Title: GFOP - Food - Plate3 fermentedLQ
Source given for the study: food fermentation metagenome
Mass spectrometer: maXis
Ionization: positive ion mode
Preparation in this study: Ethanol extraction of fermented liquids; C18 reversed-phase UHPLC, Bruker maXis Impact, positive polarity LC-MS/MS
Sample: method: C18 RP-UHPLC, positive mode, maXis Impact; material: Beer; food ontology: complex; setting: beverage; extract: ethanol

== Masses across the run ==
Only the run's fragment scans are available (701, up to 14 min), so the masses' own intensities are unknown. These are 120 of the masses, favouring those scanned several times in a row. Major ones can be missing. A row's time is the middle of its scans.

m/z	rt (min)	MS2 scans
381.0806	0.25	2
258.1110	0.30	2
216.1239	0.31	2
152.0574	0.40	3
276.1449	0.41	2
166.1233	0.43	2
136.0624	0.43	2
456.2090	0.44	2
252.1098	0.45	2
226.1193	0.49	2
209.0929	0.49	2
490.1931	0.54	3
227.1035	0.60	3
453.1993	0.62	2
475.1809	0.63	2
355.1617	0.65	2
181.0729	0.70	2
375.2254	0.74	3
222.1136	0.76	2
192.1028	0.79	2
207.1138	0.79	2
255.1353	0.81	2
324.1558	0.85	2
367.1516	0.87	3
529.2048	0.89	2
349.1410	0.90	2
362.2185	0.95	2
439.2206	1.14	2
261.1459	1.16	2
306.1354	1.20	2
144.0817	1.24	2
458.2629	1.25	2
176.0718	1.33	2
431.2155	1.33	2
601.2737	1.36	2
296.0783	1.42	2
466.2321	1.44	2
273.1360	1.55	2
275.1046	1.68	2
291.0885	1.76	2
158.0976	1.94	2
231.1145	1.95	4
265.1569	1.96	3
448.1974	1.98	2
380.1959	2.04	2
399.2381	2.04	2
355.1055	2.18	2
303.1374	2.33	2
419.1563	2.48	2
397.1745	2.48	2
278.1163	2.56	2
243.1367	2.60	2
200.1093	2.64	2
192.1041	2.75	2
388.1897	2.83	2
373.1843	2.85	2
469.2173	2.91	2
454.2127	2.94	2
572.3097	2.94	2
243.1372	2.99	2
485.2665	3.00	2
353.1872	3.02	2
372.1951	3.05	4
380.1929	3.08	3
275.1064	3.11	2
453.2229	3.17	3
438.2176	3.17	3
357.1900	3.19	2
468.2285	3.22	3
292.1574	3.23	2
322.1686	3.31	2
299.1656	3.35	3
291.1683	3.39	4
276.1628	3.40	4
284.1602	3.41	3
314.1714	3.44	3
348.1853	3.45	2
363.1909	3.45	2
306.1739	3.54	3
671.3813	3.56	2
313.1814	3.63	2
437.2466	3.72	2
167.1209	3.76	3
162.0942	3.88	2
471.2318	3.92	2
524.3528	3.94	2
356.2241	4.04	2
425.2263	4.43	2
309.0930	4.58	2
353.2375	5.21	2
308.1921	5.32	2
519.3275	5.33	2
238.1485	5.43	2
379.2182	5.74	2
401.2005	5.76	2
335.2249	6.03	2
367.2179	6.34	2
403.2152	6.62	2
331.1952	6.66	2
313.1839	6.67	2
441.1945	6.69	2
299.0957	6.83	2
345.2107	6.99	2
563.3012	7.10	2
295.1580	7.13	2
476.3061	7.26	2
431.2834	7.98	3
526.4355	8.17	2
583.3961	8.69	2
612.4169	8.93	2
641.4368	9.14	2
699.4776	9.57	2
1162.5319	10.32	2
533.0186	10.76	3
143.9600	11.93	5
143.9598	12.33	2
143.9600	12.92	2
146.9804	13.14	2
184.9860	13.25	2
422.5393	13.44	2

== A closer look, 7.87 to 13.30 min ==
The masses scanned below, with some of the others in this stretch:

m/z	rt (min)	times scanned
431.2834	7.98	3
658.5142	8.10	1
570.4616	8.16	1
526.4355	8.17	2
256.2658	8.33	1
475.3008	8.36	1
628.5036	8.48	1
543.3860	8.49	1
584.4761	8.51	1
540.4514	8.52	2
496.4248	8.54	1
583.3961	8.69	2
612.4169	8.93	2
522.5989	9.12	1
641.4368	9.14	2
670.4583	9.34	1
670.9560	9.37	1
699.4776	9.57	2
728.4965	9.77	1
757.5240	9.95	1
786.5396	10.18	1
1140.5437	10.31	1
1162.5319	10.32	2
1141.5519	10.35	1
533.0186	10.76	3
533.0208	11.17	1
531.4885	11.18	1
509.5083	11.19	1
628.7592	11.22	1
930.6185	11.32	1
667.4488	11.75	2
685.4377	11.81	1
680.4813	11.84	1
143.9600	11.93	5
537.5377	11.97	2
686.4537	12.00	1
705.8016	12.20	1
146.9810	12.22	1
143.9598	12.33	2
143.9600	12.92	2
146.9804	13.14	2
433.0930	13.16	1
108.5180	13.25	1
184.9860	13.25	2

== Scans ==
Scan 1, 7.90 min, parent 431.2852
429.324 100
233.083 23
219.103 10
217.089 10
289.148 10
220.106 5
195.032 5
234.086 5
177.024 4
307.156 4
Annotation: Best ion formula, uncertain: C26H39O5+. This scan alone may not settle the call. Much of the strong signal is not assigned to this ion.

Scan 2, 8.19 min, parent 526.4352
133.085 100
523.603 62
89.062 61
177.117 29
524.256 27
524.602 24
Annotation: The ion is C27H60NO8+. This scan alone may not settle the call.

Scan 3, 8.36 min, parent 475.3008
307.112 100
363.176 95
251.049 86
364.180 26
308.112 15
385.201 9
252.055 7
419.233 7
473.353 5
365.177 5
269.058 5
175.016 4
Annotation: Likely formula C28H43O4P ([M+H]+, ion C28H44O4P+). Class: Organic phosphoric acids and derivatives.

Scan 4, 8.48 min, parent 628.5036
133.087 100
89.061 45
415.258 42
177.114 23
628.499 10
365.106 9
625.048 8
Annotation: [M+NH4]+ of C32H66O10; a weak lead is CCCCCCCCCCCCCCOCCOCCOCCOCCOCCOCCOCCOCCOCCO or something close to it. Class: Organooxygen compounds.

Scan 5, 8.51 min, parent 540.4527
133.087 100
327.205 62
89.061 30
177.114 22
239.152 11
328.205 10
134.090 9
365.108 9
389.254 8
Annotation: [M+NH4]+ of C28H58O8; a weak lead is CCCCCCCCCCCCCCOCCOCCOCCOCCOCCOCCOCCO or something close to it. Class: Organooxygen compounds.

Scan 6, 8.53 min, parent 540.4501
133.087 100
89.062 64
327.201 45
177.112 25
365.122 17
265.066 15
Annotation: [M+NH4]+ of C28H58O8; a weak lead is CCCCCCCCCCCCCCOCCOCCOCCOCCOCCOCCOCCO or something close to it. Class: Organooxygen compounds.

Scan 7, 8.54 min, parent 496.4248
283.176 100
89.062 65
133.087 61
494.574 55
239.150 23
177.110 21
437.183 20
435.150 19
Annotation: Likely formula C26H54O7 ([M+NH4]+, ion C26H58NO7+).

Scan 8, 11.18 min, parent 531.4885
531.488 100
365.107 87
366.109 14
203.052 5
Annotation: The ion is C32H64N2NaO2+. This ion alone may not settle the call. Much of the strong signal is not assigned to this ion.

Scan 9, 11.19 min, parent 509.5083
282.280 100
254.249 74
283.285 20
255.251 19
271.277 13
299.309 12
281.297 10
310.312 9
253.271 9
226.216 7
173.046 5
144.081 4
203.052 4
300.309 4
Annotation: [M+H]+ of C32H64N2O2; a weak lead is N-[2-(tetradecanoylamino)ethyl]hexadecanamide, CCCCCCCCCCCCCCCC(=O)NCCNC(=O)CCCCCCCCCCCCC or something close to it. Class: Fatty Acyls.

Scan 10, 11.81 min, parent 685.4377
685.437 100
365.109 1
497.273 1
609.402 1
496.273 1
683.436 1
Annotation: Best ion formula, uncertain: C42H63NaO4P+. This ion alone may not settle the call.

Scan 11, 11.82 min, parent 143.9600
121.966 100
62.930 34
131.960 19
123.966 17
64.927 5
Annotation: Likely inorganic or metal-containing ion.

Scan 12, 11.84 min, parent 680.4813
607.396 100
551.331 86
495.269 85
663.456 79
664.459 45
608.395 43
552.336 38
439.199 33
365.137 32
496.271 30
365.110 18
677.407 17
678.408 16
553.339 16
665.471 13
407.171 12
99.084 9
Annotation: Best ion formula, uncertain: C42H67NO4P+. Class: Organic phosphoric acids and derivatives.

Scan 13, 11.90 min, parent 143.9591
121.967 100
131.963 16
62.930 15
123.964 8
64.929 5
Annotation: Likely inorganic or metal-containing ion.

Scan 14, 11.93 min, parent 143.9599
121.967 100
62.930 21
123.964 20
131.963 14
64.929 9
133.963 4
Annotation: Likely inorganic or metal-containing ion.

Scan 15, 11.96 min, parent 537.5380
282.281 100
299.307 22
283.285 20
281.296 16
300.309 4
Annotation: [M+H]+ of C34H68N2O2; a weak lead is N-[2-(hexadecanoylamino)ethyl]hexadecanamide, CCCCCCCCCCCCCCCC(=O)NCCNC(=O)CCCCCCCCCCCCCCC or something close to it. Class: Fatty Acyls.

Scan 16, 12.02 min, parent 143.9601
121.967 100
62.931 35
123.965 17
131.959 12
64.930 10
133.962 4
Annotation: Likely inorganic or metal-containing ion.

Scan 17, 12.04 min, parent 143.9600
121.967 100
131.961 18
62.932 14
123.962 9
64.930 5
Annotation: Likely inorganic or metal-containing ion.

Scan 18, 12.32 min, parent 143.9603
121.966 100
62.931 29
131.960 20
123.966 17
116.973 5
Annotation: Likely inorganic or metal-containing ion.

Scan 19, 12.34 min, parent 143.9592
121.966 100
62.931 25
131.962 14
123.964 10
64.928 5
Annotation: Likely inorganic or metal-containing ion.

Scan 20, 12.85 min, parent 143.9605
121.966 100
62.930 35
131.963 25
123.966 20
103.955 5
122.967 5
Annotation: Likely inorganic or metal-containing ion.

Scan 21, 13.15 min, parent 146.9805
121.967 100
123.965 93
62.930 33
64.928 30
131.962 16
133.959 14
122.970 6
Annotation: Likely inorganic or metal-containing ion.

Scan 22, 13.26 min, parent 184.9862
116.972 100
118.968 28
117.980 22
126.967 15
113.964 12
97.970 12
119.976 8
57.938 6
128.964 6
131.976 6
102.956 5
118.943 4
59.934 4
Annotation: Likely inorganic or metal-containing ion.

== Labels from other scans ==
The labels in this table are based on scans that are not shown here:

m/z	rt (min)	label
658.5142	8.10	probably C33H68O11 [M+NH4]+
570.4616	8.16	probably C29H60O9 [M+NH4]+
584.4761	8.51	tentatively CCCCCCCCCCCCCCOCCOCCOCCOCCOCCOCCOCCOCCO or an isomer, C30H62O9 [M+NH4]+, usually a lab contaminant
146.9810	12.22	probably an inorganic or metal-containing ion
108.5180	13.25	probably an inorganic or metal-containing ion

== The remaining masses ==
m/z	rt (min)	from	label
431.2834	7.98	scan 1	tentatively C26H39O5+ (the spectrum may be mixed)
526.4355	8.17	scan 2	probably C27H60NO8+
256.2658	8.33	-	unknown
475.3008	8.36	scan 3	probably C28H43O4P [M+H]+
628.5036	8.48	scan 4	tentatively CCCCCCCCCCCCCCOCCOCCOCCOCCOCCOCCOCCOCCOCCO or an isomer, C32H66O10 [M+NH4]+, usually a lab contaminant
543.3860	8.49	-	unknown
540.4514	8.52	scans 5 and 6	tentatively CCCCCCCCCCCCCCOCCOCCOCCOCCOCCOCCOCCO or an isomer, C28H58O8 [M+NH4]+, usually a lab contaminant
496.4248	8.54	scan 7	probably C26H54O7 [M+NH4]+
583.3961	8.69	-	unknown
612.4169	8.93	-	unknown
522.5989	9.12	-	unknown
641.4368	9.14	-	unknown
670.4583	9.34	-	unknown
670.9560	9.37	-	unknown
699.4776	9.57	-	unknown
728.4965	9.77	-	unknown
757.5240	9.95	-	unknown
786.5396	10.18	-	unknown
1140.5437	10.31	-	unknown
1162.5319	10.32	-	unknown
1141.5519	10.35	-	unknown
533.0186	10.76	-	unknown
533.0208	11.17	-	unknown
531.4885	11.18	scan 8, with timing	probably [M+Na]+ of the molecule that gives 509.5083 (C32H64N2O2), usually a lab contaminant
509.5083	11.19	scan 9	tentatively N-[2-(tetradecanoylamino)ethyl]hexadecanamide or an isomer, C32H64N2O2 [M+H]+, usually a lab contaminant
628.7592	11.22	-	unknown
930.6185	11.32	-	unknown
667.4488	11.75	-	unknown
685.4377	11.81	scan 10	tentatively C42H63NaO4P+
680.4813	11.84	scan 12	tentatively C42H67NO4P+
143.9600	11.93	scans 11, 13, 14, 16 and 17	probably an inorganic or metal-containing ion
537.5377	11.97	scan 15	tentatively N-[2-(hexadecanoylamino)ethyl]hexadecanamide or an isomer, C34H68N2O2 [M+H]+, usually a lab contaminant
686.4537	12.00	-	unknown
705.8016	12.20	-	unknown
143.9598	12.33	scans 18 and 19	probably an inorganic or metal-containing ion
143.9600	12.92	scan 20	probably an inorganic or metal-containing ion
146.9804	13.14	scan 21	probably an inorganic or metal-containing ion
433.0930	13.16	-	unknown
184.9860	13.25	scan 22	probably an inorganic or metal-containing ion

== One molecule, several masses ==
- At 11.19 min, 2 masses probably come from one molecule, tentatively N-[2-(tetradecanoylamino)ethyl]hexadecanamide or an isomer (C32H64N2O2), usually a lab contaminant: 509.5083 [M+H]+ and 531.4885 [M+Na]+.